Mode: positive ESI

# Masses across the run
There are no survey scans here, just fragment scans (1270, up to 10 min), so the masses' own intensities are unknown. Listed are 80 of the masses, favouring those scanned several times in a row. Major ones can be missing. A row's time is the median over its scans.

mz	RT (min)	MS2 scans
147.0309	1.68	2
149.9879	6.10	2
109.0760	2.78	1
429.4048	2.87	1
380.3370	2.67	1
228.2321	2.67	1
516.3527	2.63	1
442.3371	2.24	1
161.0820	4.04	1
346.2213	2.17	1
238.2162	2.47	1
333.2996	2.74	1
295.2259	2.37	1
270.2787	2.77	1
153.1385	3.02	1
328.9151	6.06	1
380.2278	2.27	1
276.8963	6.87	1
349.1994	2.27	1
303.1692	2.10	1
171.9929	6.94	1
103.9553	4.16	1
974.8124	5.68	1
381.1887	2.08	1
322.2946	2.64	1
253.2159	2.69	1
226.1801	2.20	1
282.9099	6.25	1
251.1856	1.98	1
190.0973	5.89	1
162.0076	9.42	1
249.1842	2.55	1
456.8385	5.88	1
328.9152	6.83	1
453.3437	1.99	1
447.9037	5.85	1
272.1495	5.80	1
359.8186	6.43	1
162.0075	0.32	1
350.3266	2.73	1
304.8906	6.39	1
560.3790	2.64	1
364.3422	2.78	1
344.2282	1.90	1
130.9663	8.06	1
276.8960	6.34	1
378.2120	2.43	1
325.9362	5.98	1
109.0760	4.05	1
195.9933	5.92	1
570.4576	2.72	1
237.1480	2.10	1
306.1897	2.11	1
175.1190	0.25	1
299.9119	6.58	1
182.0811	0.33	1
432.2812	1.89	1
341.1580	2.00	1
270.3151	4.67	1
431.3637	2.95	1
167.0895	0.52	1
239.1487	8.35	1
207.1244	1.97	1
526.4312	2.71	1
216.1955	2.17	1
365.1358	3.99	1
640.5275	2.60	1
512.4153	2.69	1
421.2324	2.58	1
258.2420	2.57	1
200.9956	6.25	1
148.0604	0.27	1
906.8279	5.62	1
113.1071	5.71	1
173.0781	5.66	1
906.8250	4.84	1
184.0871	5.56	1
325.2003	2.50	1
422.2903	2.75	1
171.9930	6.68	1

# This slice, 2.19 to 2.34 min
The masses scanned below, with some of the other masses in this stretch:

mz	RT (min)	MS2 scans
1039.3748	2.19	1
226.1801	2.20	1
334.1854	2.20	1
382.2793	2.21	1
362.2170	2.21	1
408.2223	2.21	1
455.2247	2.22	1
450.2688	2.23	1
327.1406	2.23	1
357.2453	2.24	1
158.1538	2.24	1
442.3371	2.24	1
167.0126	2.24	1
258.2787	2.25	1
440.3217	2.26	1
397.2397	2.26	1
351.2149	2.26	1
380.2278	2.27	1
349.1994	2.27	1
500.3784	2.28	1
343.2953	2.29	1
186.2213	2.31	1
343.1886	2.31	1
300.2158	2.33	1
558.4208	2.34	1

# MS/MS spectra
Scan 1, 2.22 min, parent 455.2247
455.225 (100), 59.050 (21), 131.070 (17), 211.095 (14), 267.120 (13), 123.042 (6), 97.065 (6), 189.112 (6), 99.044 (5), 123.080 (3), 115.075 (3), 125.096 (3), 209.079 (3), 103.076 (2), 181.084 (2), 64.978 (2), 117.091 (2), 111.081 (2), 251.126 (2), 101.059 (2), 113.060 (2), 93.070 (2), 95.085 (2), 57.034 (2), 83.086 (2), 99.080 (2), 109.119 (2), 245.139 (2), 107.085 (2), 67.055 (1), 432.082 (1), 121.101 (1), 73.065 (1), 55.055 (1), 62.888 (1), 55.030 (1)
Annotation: Best ion formula, uncertain: C21H36NaO9+. Estimated probability 0.82.
Peaks:
- 455.225 C21H36NaO9+ (precursor)
- 267.120 C12H20NaO5+ (loss of C9H16O4)
- 251.126 C12H20NaO4+
- 245.139 C12H21O5+
- 211.095 C9H16NaO4+
- 209.079 C9H14NaO4+
- 189.112 C9H17O4+
- 181.084 C8H14NaO3+
- 131.070 C6H11O3+
- 125.096 C8H13O+
- 123.080 C8H11O+
- 123.042 C5H8NaO2+
- 121.101 C9H13+
- 117.091 C6H13O2+
- 115.075 C6H11O2+
- 113.060 C6H9O2+
- 111.081 C7H11O+
- 107.085 C8H11+
- 103.076 C5H11O2+
- 101.059 C5H9O2+
- 99.080 C6H11O+
- 99.044 C5H7O2+
- 97.065 C6H9O+
- 95.085 C7H11+
- 93.070 C7H9+
- 83.086 C6H11+
- 73.065 C4H9O+
- 67.055 C5H7+
- 59.050 C3H7O+
- 57.034 C3H5O+
- 55.055 C4H7+

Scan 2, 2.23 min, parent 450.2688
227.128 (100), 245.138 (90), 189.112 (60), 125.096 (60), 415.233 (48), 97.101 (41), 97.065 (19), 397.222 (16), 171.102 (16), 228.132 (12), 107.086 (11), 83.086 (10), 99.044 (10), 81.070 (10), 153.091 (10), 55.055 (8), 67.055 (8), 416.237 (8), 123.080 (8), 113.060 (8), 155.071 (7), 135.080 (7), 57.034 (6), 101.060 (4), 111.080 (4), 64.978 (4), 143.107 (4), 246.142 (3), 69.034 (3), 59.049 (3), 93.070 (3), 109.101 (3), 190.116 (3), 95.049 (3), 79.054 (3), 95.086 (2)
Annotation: Best ion formula, uncertain: C21H40NO9+.
Peaks:
- 415.233 C21H35O8+ (loss of H2O + NH3)
- 397.222 C21H33O7+ (loss of 2 H2O + NH3)
- 245.138 C12H21O5+
- 227.128 C12H19O4+
- 189.112 C9H17O4+
- 171.102 C9H15O3+
- 155.071 C8H11O3+
- 153.091 C9H13O2+
- 135.080 C9H11O+
- 125.096 C8H13O+
- 123.080 C8H11O+
- 113.060 C6H9O2+
- 107.086 C8H11+
- 99.044 C5H7O2+
- 97.101 C7H13+
- 97.065 C6H9O+
- 83.086 C6H11+
- 81.070 C6H9+
- 67.055 C5H7+
- 57.034 C3H5O+
- 55.055 C4H7+

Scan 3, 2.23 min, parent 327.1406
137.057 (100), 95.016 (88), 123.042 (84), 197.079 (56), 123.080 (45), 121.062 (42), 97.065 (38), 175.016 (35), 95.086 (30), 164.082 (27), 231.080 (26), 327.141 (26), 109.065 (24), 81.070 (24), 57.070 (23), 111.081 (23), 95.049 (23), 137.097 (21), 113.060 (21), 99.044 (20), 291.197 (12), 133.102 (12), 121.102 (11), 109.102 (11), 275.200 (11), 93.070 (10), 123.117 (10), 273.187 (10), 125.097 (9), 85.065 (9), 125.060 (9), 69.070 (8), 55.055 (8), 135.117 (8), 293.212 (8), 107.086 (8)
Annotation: Best ion formula, uncertain: C14H24NaO7+. Estimated probability 0.76.
Peaks:
- 327.141 C14H24NaO7+ (precursor)
- 197.079 C8H14NaO4+ (loss of C6H10O3)
- 137.097 C9H13O+ (loss of C5H11NaO6)
- 137.057 C6H10NaO2+ (loss of C8H14O5)
- 135.117 C10H15+ (loss of C4H9NaO7)
- 133.102 C10H13+
- 125.097 C8H13O+
- 125.060 C7H9O2+
- 123.117 C9H15+
- 123.080 C8H11O+
- 123.042 C5H8NaO2+
- 121.102 C9H13+
- 121.062 C6H10NaO+
- 113.060 C6H9O2+
- 111.081 C7H11O+
- 109.102 C8H13+
- 109.065 C7H9O+
- 107.086 C8H11+
- 99.044 C5H7O2+
- 97.065 C6H9O+
- 95.086 C7H11+
- 95.049 C6H7O+
- 93.070 C7H9+
- 85.065 C5H9O+
- 81.070 C6H9+
- 69.070 C5H9+
- 57.070 C4H9+
- 55.055 C4H7+

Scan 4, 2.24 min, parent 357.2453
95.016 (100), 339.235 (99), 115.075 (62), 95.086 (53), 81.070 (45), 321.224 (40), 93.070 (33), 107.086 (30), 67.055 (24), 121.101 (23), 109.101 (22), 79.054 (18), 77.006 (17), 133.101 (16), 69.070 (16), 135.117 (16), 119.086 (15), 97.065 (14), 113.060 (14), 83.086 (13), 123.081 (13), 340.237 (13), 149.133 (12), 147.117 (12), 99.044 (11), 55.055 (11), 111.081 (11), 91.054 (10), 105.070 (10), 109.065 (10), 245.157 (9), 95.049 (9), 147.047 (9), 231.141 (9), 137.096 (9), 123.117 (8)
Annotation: Neutral losses: H2O to 339.235, 2 H2O to 321.224. Ranked ion formulas (unconfirmed): C20H37O3S+ 0.78. If C20H37O3S+: fragment formulas: 339.235 C20H35O2S+, 321.224 C20H33OS+, 245.157 C13H25O2S+, 231.141 C12H23O2S+, 149.133 C11H17+, 147.117 C11H15+, 147.047 C6H11O2S+, 137.096 C9H13O+, 135.117 C10H15+, 133.101 C10H13+, 123.117 C9H15+, 123.081 C8H11O+, 121.101 C9H13+, 119.086 C9H11+, 115.075 C6H11O2+, 113.060 C6H9O2+, 111.081 C7H11O+, 109.101 C8H13+, 109.065 C7H9O+, 107.086 C8H11+, 105.070 C8H9+, 99.044 C5H7O2+, 97.065 C6H9O+, 95.086 C7H11+, 95.049 C6H7O+, 95.016 C2H7O2S+, 93.070 C7H9+, 91.054 C7H7+, 83.086 C6H11+, 81.070 C6H9+, 79.054 C6H7+, 77.006 C2H5OS+, 69.070 C5H9+, 67.055 C5H7+, 55.055 C4H7+.

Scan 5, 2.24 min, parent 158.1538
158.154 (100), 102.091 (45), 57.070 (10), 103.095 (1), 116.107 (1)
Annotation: Likely formula C9H19NO ([M+H]+, ion C9H20NO+). Estimated probability 0.98.
Peaks:
- 158.154 C9H20NO+ (precursor)
- 102.091 C5H12NO+ (loss of C4H8)
- 57.070 C4H9+ (loss of C5H11NO)

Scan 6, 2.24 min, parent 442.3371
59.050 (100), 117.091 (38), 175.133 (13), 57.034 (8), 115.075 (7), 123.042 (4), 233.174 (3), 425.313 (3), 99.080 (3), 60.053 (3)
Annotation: Likely PPG (7), CC(O)COC(C)COC(C)COC(C)COC(C)COC(C)COC(C)CO (C21H44O8, [M+NH4]+). Estimated probability 0.86.
Chance of each structure for C21H44O8 [M+NH4]+:
- PPG (7), CC(O)COC(C)COC(C)COC(C)COC(C)COC(C)COC(C)CO, p=86%
- CC(O)COCC(C)OCC(C)OCC(C)OCC(C)OCC(C)OCC(C)O, p=3%
- something else, p=11%
Peaks:
- 175.133 C9H19O3+
- 117.091 C6H13O2+
- 115.075 C6H11O2+
- 59.050 C3H7O+
- 57.034 C3H5O+

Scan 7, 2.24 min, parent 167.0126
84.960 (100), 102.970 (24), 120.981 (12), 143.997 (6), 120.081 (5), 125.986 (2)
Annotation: Likely inorganic or metal-containing ion. Estimated probability 0.80.

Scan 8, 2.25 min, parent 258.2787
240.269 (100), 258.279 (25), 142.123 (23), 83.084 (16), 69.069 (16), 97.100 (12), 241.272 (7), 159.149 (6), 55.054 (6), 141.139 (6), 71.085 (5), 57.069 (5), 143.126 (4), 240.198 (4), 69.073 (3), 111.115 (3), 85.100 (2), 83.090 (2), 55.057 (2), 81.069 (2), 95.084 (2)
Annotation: Neutral losses: H2O to 240.269. Ranked ion formulas (unconfirmed): C16H36NO+ 0.72. If right, neutral C16H35NO, [M+H]+. If C16H36NO+: peaks explained: 240.269 C16H34N+, 71.085 C5H11+, 69.069 C5H9+, 57.069 C4H9+, 55.054 C4H7+.

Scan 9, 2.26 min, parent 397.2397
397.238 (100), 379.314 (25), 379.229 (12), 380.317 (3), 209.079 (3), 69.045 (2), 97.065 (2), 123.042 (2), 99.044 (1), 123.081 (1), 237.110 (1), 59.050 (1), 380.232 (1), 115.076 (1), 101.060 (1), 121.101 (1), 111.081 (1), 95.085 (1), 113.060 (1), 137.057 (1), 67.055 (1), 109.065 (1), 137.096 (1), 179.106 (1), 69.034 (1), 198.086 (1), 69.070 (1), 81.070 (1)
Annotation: Neutral losses: H2O to 379.229. By mass alone: 99.044 C5H7O2+, 97.065 C6H9O+, 69.045 C3H5N2+.

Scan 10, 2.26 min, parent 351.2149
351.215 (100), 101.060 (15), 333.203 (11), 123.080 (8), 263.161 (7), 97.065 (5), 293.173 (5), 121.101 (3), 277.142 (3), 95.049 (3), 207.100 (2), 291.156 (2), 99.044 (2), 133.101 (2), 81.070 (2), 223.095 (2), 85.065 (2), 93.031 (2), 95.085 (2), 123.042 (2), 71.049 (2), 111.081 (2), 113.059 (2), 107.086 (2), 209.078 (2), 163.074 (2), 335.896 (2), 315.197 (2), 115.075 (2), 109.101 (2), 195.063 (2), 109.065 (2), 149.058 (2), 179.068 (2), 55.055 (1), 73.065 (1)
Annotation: By mass alone: 133.101 C10H13+, 123.080 C8H11O+, 121.101 C9H13+, 111.081 C7H11O+, 109.101 C8H13+, 109.065 C7H9O+, 107.086 C8H11+, 101.060 C5H9O2+, 99.044 C5H7O2+, 97.065 C6H9O+, 95.085 C7H11+, 95.049 C6H7O+, 85.065 C5H9O+, 81.070 C6H9+, 73.065 C4H9O+, 71.049 C4H7O+, 55.055 C4H7+. Ranked ion formulas (unconfirmed): C18H32NaO5+ 0.25.

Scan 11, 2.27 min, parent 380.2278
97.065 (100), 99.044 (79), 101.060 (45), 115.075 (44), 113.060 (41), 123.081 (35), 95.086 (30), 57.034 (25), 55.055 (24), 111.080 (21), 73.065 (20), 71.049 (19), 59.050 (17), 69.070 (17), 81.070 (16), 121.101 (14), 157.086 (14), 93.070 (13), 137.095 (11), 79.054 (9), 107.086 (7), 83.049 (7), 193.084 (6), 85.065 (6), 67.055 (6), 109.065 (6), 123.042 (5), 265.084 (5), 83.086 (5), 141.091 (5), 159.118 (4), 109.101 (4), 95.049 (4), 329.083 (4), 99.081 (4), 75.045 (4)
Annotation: Likely formula C17H30O8 ([M+NH4]+, ion C17H34NO8+). Estimated probability 0.96.
Peaks:
- 159.118 C12H15+
- 157.086 C8H13O3+
- 141.091 C8H13O2+
- 137.095 C9H13O+
- 123.081 C8H11O+
- 121.101 C9H13+
- 115.075 C6H11O2+
- 113.060 C6H9O2+
- 111.080 C7H11O+
- 109.101 C8H13+
- 109.065 C7H9O+
- 107.086 C8H11+
- 101.060 C5H9O2+
- 99.044 C5H7O2+
- 97.065 C6H9O+
- 95.086 C7H11+
- 95.049 C6H7O+
- 93.070 C7H9+
- 85.065 C5H9O+
- 83.086 C6H11+
- 83.049 C5H7O+
- 81.070 C6H9+
- 79.054 C6H7+
- 73.065 C4H9O+
- 71.049 C4H7O+
- 69.070 C5H9+
- 67.055 C5H7+
- 59.050 C3H7O+
- 57.034 C3H5O+
- 55.055 C4H7+

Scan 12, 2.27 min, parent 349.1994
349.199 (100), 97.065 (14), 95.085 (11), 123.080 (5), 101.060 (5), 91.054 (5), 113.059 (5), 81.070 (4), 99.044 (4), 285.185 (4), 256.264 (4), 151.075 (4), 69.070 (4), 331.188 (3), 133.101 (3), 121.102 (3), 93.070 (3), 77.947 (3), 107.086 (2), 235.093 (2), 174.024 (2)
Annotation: Neutral losses: H2O to 331.188. Ranked ion formulas (unconfirmed): C20H29O5+ 0.63. If C20H29O5+: fragment formulas: 285.185 C19H25O2+, 151.075 C9H11O2+, 133.101 C10H13+, 123.080 C8H11O+, 121.102 C9H13+, 113.059 C6H9O2+, 107.086 C8H11+, 101.060 C5H9O2+, 99.044 C5H7O2+, 97.065 C6H9O+, 95.085 C7H11+, 93.070 C7H9+, 91.054 C7H7+, 81.070 C6H9+, 69.070 C5H9+.

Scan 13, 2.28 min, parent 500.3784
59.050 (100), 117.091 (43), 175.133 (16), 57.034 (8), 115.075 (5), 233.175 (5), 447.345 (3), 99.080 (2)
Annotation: PPG (8), CC(O)COC(C)COC(C)COC(C)COC(C)COC(C)COC(C)COC(C)CO or a close isomer (C24H50O9, [M+NH4]+). Estimated probability 0.98. Likely class: Organooxygen compounds.
Chance of each structure for C24H50O9 [M+NH4]+:
- PPG (8), CC(O)COC(C)COC(C)COC(C)COC(C)COC(C)COC(C)COC(C)CO, p=36%
- CC(O)COC(C)COC(C)COC(C)COCC(C)OCC(C)OCC(C)OCC(C)O, p=6%
- something else, p=58%
Peaks:
- 233.175 C12H25O4+
- 175.133 C9H19O3+
- 117.091 C6H13O2+
- 115.075 C6H11O2+
- 59.050 C3H7O+
- 57.034 C3H5O+

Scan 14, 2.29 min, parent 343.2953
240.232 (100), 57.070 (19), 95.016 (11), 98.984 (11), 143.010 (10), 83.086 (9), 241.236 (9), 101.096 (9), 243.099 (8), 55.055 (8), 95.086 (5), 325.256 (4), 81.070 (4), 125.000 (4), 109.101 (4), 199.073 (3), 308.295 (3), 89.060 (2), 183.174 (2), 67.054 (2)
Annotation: Formula C19H38N2O3, ion [M+H]+. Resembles Lauramidopropyl betaine (CCCCCCCCCCCC(=O)NCCC[N+](C)(C)CC(=O)[O-]) but not peak for peak; possibly an isomer. Chain, branch and double-bond positions are not determined. Class: Carboxylic acids and derivatives.
Peaks:
- 240.232 C15H30NO+ (loss of C4H9NO2)
- 183.174 C12H23O+ (loss of C7H16N2O2)
- 109.101 C8H13+
- 95.086 C7H11+
- 83.086 C6H11+
- 81.070 C6H9+
- 67.054 C5H7+
- 57.070 C4H9+

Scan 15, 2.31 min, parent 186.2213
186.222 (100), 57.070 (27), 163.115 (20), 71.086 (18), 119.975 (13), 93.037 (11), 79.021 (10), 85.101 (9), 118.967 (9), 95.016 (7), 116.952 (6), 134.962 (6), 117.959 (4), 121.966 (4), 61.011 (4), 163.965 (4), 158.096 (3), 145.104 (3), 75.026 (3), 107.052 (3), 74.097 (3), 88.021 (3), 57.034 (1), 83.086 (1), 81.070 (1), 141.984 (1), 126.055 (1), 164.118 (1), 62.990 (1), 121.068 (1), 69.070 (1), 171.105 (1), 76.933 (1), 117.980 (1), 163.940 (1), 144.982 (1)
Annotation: Ion formula C12H28N+; adduct and structure open.

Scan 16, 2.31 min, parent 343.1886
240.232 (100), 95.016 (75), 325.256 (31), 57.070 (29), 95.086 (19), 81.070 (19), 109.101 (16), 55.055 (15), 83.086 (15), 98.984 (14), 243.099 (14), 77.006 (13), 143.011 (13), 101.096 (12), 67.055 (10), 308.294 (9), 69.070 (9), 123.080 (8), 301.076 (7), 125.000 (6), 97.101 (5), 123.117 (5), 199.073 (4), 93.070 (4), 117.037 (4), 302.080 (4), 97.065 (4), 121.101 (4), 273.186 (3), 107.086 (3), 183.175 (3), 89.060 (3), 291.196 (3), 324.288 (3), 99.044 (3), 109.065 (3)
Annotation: Best ion formula, uncertain: C17H23N6O2+. The call may need more than this one scan. Some main peaks are unassigned, so the spectrum may be mixed.

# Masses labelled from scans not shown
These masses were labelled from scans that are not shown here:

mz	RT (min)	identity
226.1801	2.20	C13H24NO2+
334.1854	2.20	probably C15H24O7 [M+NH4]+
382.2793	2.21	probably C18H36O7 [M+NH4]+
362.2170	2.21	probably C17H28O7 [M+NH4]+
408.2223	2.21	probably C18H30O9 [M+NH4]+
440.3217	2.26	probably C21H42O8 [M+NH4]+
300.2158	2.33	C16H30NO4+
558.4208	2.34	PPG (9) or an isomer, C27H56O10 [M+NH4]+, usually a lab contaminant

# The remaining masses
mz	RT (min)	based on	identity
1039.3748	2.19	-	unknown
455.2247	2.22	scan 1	tentatively C21H36NaO9+
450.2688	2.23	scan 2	tentatively C21H40NO9+
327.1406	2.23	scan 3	tentatively C14H24NaO7+
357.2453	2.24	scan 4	unknown
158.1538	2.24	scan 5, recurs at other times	probably C9H19NO [M+H]+ (perhaps background, or a peak's tail)
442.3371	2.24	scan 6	likely PPG (7), C21H44O8 [M+NH4]+, usually a lab contaminant
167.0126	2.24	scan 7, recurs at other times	probably an inorganic or metal-containing ion (perhaps background, or a peak's tail)
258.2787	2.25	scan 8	unknown
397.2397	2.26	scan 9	unknown
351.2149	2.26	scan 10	unknown
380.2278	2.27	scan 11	probably C17H30O8 [M+NH4]+
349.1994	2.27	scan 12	unknown
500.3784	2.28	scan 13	PPG (8) or an isomer, C24H50O9 [M+NH4]+, usually a lab contaminant
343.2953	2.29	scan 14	tentatively Lauramidopropyl betaine or an isomer, C19H38N2O3 [M+H]+, usually a lab contaminant
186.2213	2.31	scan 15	probably C12H28N+
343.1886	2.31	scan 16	tentatively C17H23N6O2+ (the spectrum may be mixed)